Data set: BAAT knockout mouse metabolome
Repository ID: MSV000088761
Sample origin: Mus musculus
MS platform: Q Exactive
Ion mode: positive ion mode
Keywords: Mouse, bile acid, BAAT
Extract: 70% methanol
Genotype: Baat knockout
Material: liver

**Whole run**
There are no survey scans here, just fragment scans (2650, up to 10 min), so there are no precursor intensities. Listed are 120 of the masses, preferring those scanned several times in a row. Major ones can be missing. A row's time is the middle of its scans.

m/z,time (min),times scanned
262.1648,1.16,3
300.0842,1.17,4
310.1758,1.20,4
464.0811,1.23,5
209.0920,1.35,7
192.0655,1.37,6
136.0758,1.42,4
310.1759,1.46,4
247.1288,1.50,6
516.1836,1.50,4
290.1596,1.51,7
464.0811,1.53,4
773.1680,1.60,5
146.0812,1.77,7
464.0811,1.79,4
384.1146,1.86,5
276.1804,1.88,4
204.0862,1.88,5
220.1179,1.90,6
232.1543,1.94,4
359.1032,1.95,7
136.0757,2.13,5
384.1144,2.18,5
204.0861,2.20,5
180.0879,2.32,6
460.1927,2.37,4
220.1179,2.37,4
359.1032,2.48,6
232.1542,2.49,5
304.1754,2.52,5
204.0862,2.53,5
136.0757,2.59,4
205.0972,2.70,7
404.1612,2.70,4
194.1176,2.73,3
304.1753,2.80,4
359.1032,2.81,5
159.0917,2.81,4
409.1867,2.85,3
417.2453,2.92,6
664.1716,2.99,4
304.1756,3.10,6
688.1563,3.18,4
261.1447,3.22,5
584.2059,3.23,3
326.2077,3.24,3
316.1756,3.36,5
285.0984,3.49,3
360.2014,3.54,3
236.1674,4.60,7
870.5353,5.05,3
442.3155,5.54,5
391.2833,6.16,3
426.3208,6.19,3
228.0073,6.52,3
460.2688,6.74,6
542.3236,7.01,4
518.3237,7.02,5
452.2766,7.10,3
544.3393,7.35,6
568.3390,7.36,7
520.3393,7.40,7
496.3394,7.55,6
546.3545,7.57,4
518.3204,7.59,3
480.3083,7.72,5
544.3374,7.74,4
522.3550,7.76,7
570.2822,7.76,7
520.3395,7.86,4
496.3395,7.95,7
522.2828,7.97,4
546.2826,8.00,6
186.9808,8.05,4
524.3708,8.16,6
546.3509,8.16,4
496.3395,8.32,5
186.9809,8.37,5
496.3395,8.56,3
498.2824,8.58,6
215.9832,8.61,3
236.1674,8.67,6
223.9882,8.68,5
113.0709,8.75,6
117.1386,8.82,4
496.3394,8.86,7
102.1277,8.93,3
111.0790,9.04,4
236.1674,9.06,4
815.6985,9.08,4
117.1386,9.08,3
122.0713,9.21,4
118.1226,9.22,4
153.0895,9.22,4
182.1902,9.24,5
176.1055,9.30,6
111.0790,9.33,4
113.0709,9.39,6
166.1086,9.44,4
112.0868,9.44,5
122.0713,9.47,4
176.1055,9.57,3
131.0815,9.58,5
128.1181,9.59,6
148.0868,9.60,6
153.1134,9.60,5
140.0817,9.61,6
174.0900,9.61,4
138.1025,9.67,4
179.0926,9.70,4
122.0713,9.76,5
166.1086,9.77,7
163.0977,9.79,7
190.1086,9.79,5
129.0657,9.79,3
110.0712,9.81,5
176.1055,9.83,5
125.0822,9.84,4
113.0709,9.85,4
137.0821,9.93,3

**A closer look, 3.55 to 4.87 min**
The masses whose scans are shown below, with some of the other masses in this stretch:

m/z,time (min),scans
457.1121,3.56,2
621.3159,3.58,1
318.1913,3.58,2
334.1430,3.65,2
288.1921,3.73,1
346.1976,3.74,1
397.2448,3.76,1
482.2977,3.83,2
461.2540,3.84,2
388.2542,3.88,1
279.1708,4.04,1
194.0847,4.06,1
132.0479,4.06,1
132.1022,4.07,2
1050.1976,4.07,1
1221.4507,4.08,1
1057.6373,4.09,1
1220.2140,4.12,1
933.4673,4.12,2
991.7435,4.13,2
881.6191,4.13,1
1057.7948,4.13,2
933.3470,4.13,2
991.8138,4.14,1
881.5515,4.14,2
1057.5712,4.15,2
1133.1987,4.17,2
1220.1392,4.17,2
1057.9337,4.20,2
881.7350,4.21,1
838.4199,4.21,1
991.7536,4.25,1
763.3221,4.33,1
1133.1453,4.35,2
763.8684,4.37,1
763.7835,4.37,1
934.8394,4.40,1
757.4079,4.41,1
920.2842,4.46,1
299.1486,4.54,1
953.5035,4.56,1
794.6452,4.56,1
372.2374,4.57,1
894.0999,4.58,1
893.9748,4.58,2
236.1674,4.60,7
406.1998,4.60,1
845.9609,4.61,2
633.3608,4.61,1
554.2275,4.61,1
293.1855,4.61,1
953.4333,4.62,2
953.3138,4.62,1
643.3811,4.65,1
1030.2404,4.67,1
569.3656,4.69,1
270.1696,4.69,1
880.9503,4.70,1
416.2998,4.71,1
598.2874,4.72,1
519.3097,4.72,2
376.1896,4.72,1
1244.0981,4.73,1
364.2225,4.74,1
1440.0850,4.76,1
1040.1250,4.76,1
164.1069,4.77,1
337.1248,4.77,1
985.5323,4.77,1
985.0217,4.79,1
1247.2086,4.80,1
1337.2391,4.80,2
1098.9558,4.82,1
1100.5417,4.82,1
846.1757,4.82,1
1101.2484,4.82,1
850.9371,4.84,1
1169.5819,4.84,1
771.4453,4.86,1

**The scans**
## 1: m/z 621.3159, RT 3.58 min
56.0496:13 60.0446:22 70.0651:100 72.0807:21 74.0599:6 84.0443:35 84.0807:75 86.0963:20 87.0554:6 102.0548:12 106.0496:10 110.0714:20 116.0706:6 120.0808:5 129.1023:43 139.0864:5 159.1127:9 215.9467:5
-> Fragments with one fitting formula: 159.1127 C7H15N2O2+, 139.0864 C7H11N2O+, 116.0706 C5H10NO2+, 106.0496 C3H8NO3+, 102.0548 C4H8NO2+, 87.0554 C3H7N2O+, 86.0963 C5H12N+, 84.0807 C5H10N+, 84.0443 C4H6NO+, 74.0599 C3H8NO+, 72.0807 C4H10N+, 70.0651 C4H8N+, 60.0446 C2H6NO+, 56.0496 C3H6N+.

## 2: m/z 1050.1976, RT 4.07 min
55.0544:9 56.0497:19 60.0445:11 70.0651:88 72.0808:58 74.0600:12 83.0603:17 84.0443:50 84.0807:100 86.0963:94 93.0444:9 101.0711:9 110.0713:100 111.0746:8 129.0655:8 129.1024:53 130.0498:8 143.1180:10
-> Fragments with one fitting formula: 143.1180 C7H15N2O+, 130.0498 C5H8NO3+, 129.0655 C5H9N2O2+, 110.0713 C5H8N3+, 101.0711 C4H9N2O+, 93.0444 C5H5N2+, 86.0963 C5H12N+, 84.0807 C5H10N+, 84.0443 C4H6NO+, 83.0603 C4H7N2+, 74.0600 C3H8NO+, 72.0808 C4H10N+, 70.0651 C4H8N+, 60.0445 C2H6NO+, 56.0497 C3H6N+, 55.0544 C4H7+.

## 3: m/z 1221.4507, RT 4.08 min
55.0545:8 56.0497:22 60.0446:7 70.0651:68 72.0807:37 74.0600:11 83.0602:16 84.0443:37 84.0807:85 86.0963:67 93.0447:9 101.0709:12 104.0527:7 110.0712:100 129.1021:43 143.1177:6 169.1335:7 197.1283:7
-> Fragments with one fitting formula: 169.1335 C9H17N2O+, 143.1177 C7H15N2O+, 110.0712 C5H8N3+, 101.0709 C4H9N2O+, 93.0447 C5H5N2+, 86.0963 C5H12N+, 84.0807 C5H10N+, 84.0443 C4H6NO+, 83.0602 C4H7N2+, 74.0600 C3H8NO+, 72.0807 C4H10N+, 70.0651 C4H8N+, 60.0446 C2H6NO+, 56.0497 C3H6N+, 55.0545 C4H7+.

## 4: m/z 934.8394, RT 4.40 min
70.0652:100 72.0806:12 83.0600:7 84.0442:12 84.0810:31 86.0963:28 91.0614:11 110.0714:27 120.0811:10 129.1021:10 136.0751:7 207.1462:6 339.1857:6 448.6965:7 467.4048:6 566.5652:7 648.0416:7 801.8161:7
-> Fragments with one fitting formula: 110.0714 C5H8N3+, 86.0963 C5H12N+, 84.0810 C5H10N+, 84.0442 C4H6NO+, 83.0600 C4H7N2+, 72.0806 C4H10N+, 70.0652 C4H8N+.

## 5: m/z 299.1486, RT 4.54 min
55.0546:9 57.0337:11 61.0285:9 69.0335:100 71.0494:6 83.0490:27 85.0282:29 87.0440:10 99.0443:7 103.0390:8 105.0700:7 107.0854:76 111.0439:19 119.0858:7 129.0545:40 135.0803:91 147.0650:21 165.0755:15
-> Ion C15H23O6+, likely [M+H]+ of C15H22O6; structure open.
Fragment ions: 55.0546 C4H7+; 57.0337 C3H5O+; 61.0285 C2H5O2+; 69.0335 C4H5O+; 71.0494 C4H7O+; 83.0490 C5H7O+; 85.0282 C4H5O2+; 87.0440 C4H7O2+; 99.0443 C5H7O2+; 103.0390 C4H7O3+; 105.0700 C8H9+; 107.0854 C8H11+; 111.0439 C6H7O2+; 119.0858 C9H11+; 129.0545 C6H9O3+; 135.0803 C9H11O+; 147.0650 C6H11O4+; 165.0755 C6H13O5+
Candidates for C15H22O6 [M+H]+, with the chance of each: Cc1ccc(C2OCC(O)C(C(O)C(O)CO)O2)cc1C: 14%; Cc1ccc(C2OC(CO)C(O)C(C(O)CO)O2)cc1C: 11%; Cc1ccc(C2OCC(O)C(C(O)C(O)CO)O2)c(C)c1: 5%; other: 70%

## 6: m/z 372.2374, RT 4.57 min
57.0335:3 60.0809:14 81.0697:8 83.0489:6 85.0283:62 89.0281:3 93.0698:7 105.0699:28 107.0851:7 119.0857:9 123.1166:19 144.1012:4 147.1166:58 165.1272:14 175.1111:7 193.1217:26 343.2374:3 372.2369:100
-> acylcarnitine; CAR 12:2;O2; C19H33NO6; [M+H]+. The places of the oxygens and of any double bond are not determined.
Fragment ions: 57.0335 C3H5O+; 60.0809 C3H10N+; 81.0697 C6H9+; 83.0489 C5H7O+; 85.0283 C4H5O2+; 93.0698 C7H9+; 105.0699 C8H9+; 107.0851 C8H11+; 119.0857 C9H11+; 123.1166 C9H15+; 144.1012 C7H14NO2+; 147.1166 C11H15+; 165.1272 C11H17O+; 175.1111 C12H15O+; 193.1217 C12H17O2+; 372.2369 precursor

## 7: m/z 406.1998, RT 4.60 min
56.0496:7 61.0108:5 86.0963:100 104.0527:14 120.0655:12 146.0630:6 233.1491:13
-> Ion C17H32N3O6S+, likely [M+H]+ of C17H31N3O6S; structure open. Likely class: Carboxylic acids and derivatives.
Fragment ions: 56.0496 C3H6N+; 61.0108 C2H5S+; 86.0963 C5H12N+; 104.0527 C4H10NS+; 146.0630 C6H12NOS+; 233.1491 C10H21N2O4+
Candidates for C17H31N3O6S [M+H]+, with the chance of each: COC(=O)C(CO)NC(=O)C(CC(C)C)NC(=O)C(CCSC)NC(C)=O (in silico): 17%; other: 83%

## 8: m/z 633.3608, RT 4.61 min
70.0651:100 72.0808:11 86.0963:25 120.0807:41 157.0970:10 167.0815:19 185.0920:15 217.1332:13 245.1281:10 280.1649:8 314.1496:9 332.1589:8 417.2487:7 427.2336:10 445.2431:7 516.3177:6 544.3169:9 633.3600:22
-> Ion C31H49N6O8+, likely [M+H]+ of C31H48N6O8; structure open.
Fragment ions: 70.0651 C4H8N+; 72.0808 C4H10N+; 86.0963 C5H12N+; 157.0970 C7H13N2O2+; 167.0815 C8H11N2O2+; 185.0920 C8H13N2O3+; 217.1332 C13H17N2O+; 245.1281 C14H17N2O2+; 280.1649 C14H22N3O3+; 314.1496 C17H20N3O3+; 445.2431 C23H33N4O5+; 516.3177 C27H42N5O5+; 633.3600 precursor
Candidates for C31H48N6O8 [M+H]+, with the chance of each: CC(C)CC(NC(=O)C(CO)NC(=O)C1CCCN1C(=O)C(N)Cc1ccccc1)C(=O)NC(C(=O)NC(C)C(=O)O)C(C)C (in silico): 10%; other: 90%

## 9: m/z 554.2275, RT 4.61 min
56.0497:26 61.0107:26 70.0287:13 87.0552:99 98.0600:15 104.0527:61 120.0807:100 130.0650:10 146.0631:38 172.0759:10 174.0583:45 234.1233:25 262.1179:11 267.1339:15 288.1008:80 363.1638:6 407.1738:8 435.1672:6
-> Ion C24H36N5O8S+, likely [M+H]+ of C24H35N5O8S; structure open.
Fragment ions: 56.0497 C3H6N+; 61.0107 C2H5S+; 70.0287 C3H4NO+; 87.0552 C3H7N2O+; 98.0600 C5H8NO+; 104.0527 C4H10NS+; 130.0650 C9H8N+; 146.0631 C6H12NOS+; 172.0759 C11H10NO+; 174.0583 C7H12NO2S+; 234.1233 C12H16N3O2+; 262.1179 C13H16N3O3+; 267.1339 C13H19N2O4+; 435.1672 C23H23N4O5+

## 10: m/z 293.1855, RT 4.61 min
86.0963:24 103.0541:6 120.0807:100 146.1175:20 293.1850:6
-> Ion C16H25N2O3+, likely [M+H]+ of C16H24N2O3; structure open. Likely class: Carboxylic acids and derivatives.
Fragment ions: 86.0963 C5H12N+; 103.0541 C8H7+; 146.1175 C7H16NO2+; 293.1850 precursor
Candidates for C16H24N2O3 [M+H]+, with the chance of each: COC(=O)C(CC(C)C)NC(=O)C(N)Cc1ccccc1: 46%; COC(=O)C(Cc1ccccc1)NC(=O)C(N)CC(C)C: 7%; CCC(C)C(NC(=O)C(N)Cc1ccccc1)C(=O)OC (in silico): 3%; other: 44%

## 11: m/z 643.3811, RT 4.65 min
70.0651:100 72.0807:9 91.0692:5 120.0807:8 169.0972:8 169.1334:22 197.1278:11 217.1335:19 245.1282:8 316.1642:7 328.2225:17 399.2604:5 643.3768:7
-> Ion C33H51N6O7+, likely [M+H]+ of C33H50N6O7; structure open. Likely class: Polypeptides.
Fragment ions: 70.0651 C4H8N+; 72.0807 C4H10N+; 169.0972 C8H13N2O2+; 169.1334 C9H17N2O+; 197.1278 C10H17N2O2+; 217.1335 C13H17N2O+; 245.1282 C14H17N2O2+; 328.2225 C16H30N3O4+; 399.2604 C19H35N4O5+; 643.3768 precursor

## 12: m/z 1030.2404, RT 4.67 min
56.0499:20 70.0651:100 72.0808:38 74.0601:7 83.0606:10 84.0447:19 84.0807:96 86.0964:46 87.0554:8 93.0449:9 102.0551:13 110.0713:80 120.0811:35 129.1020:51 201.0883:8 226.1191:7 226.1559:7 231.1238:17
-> Fragments with one fitting formula: 110.0713 C5H8N3+, 102.0551 C4H8NO2+, 93.0449 C5H5N2+, 87.0554 C3H7N2O+, 86.0964 C5H12N+, 84.0807 C5H10N+, 84.0447 C4H6NO+, 83.0606 C4H7N2+, 74.0601 C3H8NO+, 72.0808 C4H10N+, 70.0651 C4H8N+, 56.0499 C3H6N+.

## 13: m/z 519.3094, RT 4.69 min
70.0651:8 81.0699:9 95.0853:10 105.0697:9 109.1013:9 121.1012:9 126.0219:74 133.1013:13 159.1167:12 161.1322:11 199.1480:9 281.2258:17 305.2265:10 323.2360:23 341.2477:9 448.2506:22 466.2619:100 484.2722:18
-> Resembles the [M+NH4]+ spectrum of a known compound (CC(CCC(=O)O)C1CCC2C3C(O)CC4CC(NCCS(=O)(=O)O)CCC4(C)C3CCC12C, m/z 517.3306); the precursor differs by +O -CH2. (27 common, 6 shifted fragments) Likely C25H43NO7S, observed as [M+NH4]+. The scaffold is a hypothesis.
Fragment ions: 81.0699 C6H9+; 95.0853 C7H11+; 105.0697 C8H9+; 109.1013 C8H13+; 121.1012 C9H13+; 126.0219 C2H8NO3S+; 133.1013 C10H13+; 159.1167 C12H15+; 161.1322 C12H17+; 199.1480 C15H19+; 341.2477 C23H33O2+; 448.2506 C25H38NO4S+; 466.2619 C25H40NO5S+; 484.2722 C25H42NO6S+

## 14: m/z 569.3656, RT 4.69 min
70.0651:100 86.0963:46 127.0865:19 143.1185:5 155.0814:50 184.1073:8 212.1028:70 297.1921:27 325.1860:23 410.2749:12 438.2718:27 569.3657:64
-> Ion C27H49N6O7+, likely [M+H]+ of C27H48N6O7; structure open. Likely class: Polypeptides.
Fragment ions: 70.0651 C4H8N+; 86.0963 C5H12N+; 127.0865 C6H11N2O+; 143.1185 C7H15N2O+; 155.0814 C7H11N2O2+; 184.1073 C8H14N3O2+; 212.1028 C9H14N3O3+; 297.1921 C14H25N4O3+; 325.1860 C15H25N4O4+; 410.2749 C20H36N5O4+; 438.2718 C21H36N5O5+; 569.3657 precursor

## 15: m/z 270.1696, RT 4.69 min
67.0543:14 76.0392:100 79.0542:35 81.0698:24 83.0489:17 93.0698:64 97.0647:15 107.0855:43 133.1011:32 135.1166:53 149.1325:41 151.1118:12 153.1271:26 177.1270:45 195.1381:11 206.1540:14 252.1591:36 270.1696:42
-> Ion C14H24NO4+, likely [M+H]+ of C14H23NO4; structure open. Likely class: Carboxylic acids and derivatives.
Fragment ions: 67.0543 C5H7+; 76.0392 C2H6NO2+; 79.0542 C6H7+; 81.0698 C6H9+; 83.0489 C5H7O+; 93.0698 C7H9+; 97.0647 C6H9O+; 107.0855 C8H11+; 133.1011 C10H13+; 135.1166 C10H15+; 149.1325 C11H17+; 151.1118 C10H15O+; 153.1271 C10H17O+; 177.1270 C12H17O+; 195.1381 C12H19O2+; 206.1540 C13H20NO+; 252.1591 C14H22NO3+; 270.1696 precursor
Candidates for C14H23NO4 [M+H]+, with the chance of each: CCCCCC1C(=O)CCC1CC(=O)NCC(=O)O (in silico): 12%; other: 88%

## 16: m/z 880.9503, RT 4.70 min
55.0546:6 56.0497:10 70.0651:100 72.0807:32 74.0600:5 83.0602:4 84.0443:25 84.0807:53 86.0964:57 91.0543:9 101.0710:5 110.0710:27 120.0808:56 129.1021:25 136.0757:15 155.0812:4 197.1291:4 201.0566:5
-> Fragments with one fitting formula: 136.0757 C8H10NO+, 110.0710 C5H8N3+, 101.0710 C4H9N2O+, 91.0543 C7H7+, 86.0964 C5H12N+, 84.0807 C5H10N+, 84.0443 C4H6NO+, 74.0600 C3H8NO+, 72.0807 C4H10N+, 70.0651 C4H8N+, 56.0497 C3H6N+, 55.0546 C4H7+.

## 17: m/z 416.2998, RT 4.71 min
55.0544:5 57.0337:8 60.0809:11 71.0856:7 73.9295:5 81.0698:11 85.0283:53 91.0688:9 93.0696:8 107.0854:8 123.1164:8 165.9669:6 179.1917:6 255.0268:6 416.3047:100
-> Level 3: CAR 15:1;O2 | C22H41NO6 | [M+H]+. The places of the oxygens and of any double bond are not determined.
Fragment ions: 55.0544 C4H7+; 57.0337 C3H5O+; 60.0809 C3H10N+; 71.0856 C5H11+; 81.0698 C6H9+; 85.0283 C4H5O2+; 93.0696 C7H9+; 107.0854 C8H11+; 123.1164 C9H15+; 416.3047 precursor

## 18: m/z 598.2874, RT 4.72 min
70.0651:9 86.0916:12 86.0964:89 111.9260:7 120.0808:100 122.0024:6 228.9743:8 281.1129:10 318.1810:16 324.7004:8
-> Ion C30H40N5O8+, likely [M+H]+ of C30H39N5O8; structure open. Likely class: Polypeptides. A better scan would help confirm this.
Fragment ions: 70.0651 C4H8N+; 86.0964 C5H12N+; 281.1129 C13H17N2O5+; 318.1810 C17H24N3O3+
Candidates for C30H39N5O8 [M+H]+, with the chance of each: CC(C)CC(NC(=O)CNC(=O)C(N)Cc1ccccc1)C(=O)NC(Cc1ccccc1)C(=O)NC(CC(=O)O)C(=O)O (in silico): 14%; other: 86%

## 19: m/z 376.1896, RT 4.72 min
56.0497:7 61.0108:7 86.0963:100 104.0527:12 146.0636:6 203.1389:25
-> Ion C16H30N3O5S+, likely [M+H]+ of C16H29N3O5S; structure open. Likely class: Carboxylic acids and derivatives.
Fragment ions: 56.0497 C3H6N+; 61.0108 C2H5S+; 86.0963 C5H12N+; 104.0527 C4H10NS+; 146.0636 C6H12NOS+; 203.1389 C9H19N2O3+
Candidates for C16H29N3O5S [M+H]+, with the chance of each: CSCCC(NC(C)=O)C(=O)NC(CC(C)C)C(=O)NC(C)C(=O)O (in silico): 10%; COC(=O)CNC(=O)C(CC(C)C)NC(=O)C(CCSC)NC(C)=O (in silico): 4%; other: 86%

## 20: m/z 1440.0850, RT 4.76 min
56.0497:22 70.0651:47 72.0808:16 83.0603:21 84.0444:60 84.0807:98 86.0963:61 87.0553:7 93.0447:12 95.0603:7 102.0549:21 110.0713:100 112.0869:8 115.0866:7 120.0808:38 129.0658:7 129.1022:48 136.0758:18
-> Fragments with one fitting formula: 136.0758 C8H10NO+, 129.0658 C5H9N2O2+, 115.0866 C5H11N2O+, 112.0869 C5H10N3+, 110.0713 C5H8N3+, 102.0549 C4H8NO2+, 95.0603 C5H7N2+, 93.0447 C5H5N2+, 87.0553 C3H7N2O+, 86.0963 C5H12N+, 84.0807 C5H10N+, 84.0444 C4H6NO+, 83.0603 C4H7N2+, 72.0808 C4H10N+, 70.0651 C4H8N+, 56.0497 C3H6N+.

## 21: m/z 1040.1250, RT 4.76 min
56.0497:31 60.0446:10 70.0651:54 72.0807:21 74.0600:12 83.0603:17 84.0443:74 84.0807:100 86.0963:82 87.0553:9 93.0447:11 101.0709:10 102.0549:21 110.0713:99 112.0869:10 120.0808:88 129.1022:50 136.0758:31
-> Fragments with one fitting formula: 136.0758 C8H10NO+, 112.0869 C5H10N3+, 110.0713 C5H8N3+, 102.0549 C4H8NO2+, 101.0709 C4H9N2O+, 93.0447 C5H5N2+, 87.0553 C3H7N2O+, 86.0963 C5H12N+, 84.0807 C5H10N+, 84.0443 C4H6NO+, 83.0603 C4H7N2+, 74.0600 C3H8NO+, 72.0807 C4H10N+, 70.0651 C4H8N+, 60.0446 C2H6NO+, 56.0497 C3H6N+.

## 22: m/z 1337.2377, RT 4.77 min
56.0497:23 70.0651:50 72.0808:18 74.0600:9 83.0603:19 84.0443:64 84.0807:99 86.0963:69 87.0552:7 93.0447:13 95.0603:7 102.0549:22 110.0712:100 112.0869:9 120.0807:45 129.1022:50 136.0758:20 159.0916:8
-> Fragments with one fitting formula: 159.0916 C10H11N2+, 136.0758 C8H10NO+, 112.0869 C5H10N3+, 110.0712 C5H8N3+, 102.0549 C4H8NO2+, 95.0603 C5H7N2+, 93.0447 C5H5N2+, 87.0552 C3H7N2O+, 86.0963 C5H12N+, 84.0807 C5H10N+, 84.0443 C4H6NO+, 83.0603 C4H7N2+, 74.0600 C3H8NO+, 72.0808 C4H10N+, 70.0651 C4H8N+, 56.0497 C3H6N+.

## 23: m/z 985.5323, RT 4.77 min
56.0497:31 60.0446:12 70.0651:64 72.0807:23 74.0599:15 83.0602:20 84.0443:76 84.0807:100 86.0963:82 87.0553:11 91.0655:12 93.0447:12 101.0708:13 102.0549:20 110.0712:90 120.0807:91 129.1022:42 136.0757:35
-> Fragments with one fitting formula: 136.0757 C8H10NO+, 110.0712 C5H8N3+, 102.0549 C4H8NO2+, 101.0708 C4H9N2O+, 93.0447 C5H5N2+, 87.0553 C3H7N2O+, 86.0963 C5H12N+, 84.0807 C5H10N+, 84.0443 C4H6NO+, 83.0602 C4H7N2+, 74.0599 C3H8NO+, 72.0807 C4H10N+, 70.0651 C4H8N+, 60.0446 C2H6NO+, 56.0497 C3H6N+.

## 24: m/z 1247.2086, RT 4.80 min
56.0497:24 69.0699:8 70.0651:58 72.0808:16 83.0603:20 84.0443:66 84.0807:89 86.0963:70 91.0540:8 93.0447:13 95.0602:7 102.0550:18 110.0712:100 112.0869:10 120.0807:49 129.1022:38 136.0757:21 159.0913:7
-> Fragments with one fitting formula: 159.0913 C10H11N2+, 136.0757 C8H10NO+, 112.0869 C5H10N3+, 110.0712 C5H8N3+, 102.0550 C4H8NO2+, 95.0602 C5H7N2+, 93.0447 C5H5N2+, 91.0540 C7H7+, 86.0963 C5H12N+, 84.0807 C5H10N+, 84.0443 C4H6NO+, 83.0603 C4H7N2+, 72.0808 C4H10N+, 70.0651 C4H8N+, 69.0699 C5H9+, 56.0497 C3H6N+.

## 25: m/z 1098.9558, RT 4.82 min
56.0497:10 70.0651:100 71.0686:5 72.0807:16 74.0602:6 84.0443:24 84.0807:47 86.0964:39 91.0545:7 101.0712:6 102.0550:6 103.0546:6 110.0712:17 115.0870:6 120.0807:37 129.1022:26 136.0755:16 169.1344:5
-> Fragments with one fitting formula: 136.0755 C8H10NO+, 115.0870 C5H11N2O+, 110.0712 C5H8N3+, 103.0546 C8H7+, 102.0550 C4H8NO2+, 101.0712 C4H9N2O+, 91.0545 C7H7+, 86.0964 C5H12N+, 84.0807 C5H10N+, 84.0443 C4H6NO+, 74.0602 C3H8NO+, 72.0807 C4H10N+, 70.0651 C4H8N+, 56.0497 C3H6N+.

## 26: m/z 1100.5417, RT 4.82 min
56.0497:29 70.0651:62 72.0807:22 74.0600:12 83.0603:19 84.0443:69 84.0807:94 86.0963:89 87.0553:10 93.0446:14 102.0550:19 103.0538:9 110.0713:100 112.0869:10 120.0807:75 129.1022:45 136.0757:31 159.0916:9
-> Fragments with one fitting formula: 159.0916 C10H11N2+, 136.0757 C8H10NO+, 112.0869 C5H10N3+, 110.0713 C5H8N3+, 103.0538 C8H7+, 102.0550 C4H8NO2+, 93.0446 C5H5N2+, 87.0553 C3H7N2O+, 86.0963 C5H12N+, 84.0807 C5H10N+, 84.0443 C4H6NO+, 83.0603 C4H7N2+, 74.0600 C3H8NO+, 72.0807 C4H10N+, 70.0651 C4H8N+, 56.0497 C3H6N+.

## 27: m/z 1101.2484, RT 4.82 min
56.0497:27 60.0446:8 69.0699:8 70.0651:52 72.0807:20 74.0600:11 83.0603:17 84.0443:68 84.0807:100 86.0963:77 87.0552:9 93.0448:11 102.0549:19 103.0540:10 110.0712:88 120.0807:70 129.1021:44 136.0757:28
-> Fragments with one fitting formula: 136.0757 C8H10NO+, 110.0712 C5H8N3+, 103.0540 C8H7+, 102.0549 C4H8NO2+, 93.0448 C5H5N2+, 87.0552 C3H7N2O+, 86.0963 C5H12N+, 84.0807 C5H10N+, 84.0443 C4H6NO+, 83.0603 C4H7N2+, 74.0600 C3H8NO+, 72.0807 C4H10N+, 70.0651 C4H8N+, 69.0699 C5H9+, 60.0446 C2H6NO+, 56.0497 C3H6N+.

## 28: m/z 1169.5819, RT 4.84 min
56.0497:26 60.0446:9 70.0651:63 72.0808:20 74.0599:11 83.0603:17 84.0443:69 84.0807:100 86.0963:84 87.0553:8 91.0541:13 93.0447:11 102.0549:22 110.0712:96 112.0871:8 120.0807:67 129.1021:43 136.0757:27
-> Fragments with one fitting formula: 136.0757 C8H10NO+, 110.0712 C5H8N3+, 102.0549 C4H8NO2+, 93.0447 C5H5N2+, 91.0541 C7H7+, 87.0553 C3H7N2O+, 86.0963 C5H12N+, 84.0807 C5H10N+, 84.0443 C4H6NO+, 83.0603 C4H7N2+, 74.0599 C3H8NO+, 72.0808 C4H10N+, 70.0651 C4H8N+, 60.0446 C2H6NO+, 56.0497 C3H6N+.

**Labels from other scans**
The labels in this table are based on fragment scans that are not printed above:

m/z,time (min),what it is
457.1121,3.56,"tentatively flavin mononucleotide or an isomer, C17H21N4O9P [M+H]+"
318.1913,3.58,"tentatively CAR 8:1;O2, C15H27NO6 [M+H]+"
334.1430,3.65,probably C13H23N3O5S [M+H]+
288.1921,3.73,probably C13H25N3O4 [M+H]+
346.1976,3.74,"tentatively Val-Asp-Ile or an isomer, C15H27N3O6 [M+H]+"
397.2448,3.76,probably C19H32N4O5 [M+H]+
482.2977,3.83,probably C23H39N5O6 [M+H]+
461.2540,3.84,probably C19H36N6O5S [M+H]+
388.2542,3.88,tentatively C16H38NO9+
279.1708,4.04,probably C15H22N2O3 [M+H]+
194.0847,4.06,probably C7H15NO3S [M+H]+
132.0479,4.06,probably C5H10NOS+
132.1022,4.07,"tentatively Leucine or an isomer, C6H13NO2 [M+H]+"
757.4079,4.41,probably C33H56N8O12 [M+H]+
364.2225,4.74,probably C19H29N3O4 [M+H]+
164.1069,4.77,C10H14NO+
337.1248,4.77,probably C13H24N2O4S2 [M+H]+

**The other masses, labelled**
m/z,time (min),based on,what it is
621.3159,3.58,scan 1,unknown
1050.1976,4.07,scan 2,unknown
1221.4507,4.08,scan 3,unknown
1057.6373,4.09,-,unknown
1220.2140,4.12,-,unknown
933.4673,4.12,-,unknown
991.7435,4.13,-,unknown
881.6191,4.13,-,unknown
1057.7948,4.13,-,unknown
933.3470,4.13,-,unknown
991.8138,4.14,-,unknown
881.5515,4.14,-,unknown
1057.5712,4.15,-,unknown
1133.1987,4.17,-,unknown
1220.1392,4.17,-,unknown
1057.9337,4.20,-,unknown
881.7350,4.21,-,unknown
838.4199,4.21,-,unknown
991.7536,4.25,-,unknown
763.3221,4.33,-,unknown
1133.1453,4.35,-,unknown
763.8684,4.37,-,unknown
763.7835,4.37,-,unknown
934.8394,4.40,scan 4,unknown
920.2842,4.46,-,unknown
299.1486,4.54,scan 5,probably C15H22O6 [M+H]+
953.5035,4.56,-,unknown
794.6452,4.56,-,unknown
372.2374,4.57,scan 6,"CAR 12:2;O2, C19H33NO6 [M+H]+"
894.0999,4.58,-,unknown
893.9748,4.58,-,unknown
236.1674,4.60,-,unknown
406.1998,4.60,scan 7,probably C17H31N3O6S [M+H]+
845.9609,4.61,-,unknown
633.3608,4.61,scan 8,probably C31H48N6O8 [M+H]+
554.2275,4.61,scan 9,probably C24H35N5O8S [M+H]+
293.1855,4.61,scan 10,probably C16H24N2O3 [M+H]+
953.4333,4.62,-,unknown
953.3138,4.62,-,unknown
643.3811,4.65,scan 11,probably C33H50N6O7 [M+H]+
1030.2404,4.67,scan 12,unknown
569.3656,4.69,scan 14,probably C27H48N6O7 [M+H]+
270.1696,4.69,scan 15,probably C14H23NO4 [M+H]+
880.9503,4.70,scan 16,unknown
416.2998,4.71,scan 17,"CAR 15:1;O2, C22H41NO6 [M+H]+"
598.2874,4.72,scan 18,probably C30H39N5O8 [M+H]+
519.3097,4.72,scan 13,probably C25H43NO7S [M+NH4]+
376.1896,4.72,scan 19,probably C16H29N3O5S [M+H]+
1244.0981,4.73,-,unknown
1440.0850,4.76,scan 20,unknown
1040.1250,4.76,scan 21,unknown
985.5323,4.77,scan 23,unknown
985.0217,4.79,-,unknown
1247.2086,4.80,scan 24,unknown
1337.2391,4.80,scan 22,unknown
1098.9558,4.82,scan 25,unknown
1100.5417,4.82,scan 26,unknown
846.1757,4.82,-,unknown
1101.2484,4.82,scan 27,unknown
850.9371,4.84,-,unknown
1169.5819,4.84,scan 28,unknown
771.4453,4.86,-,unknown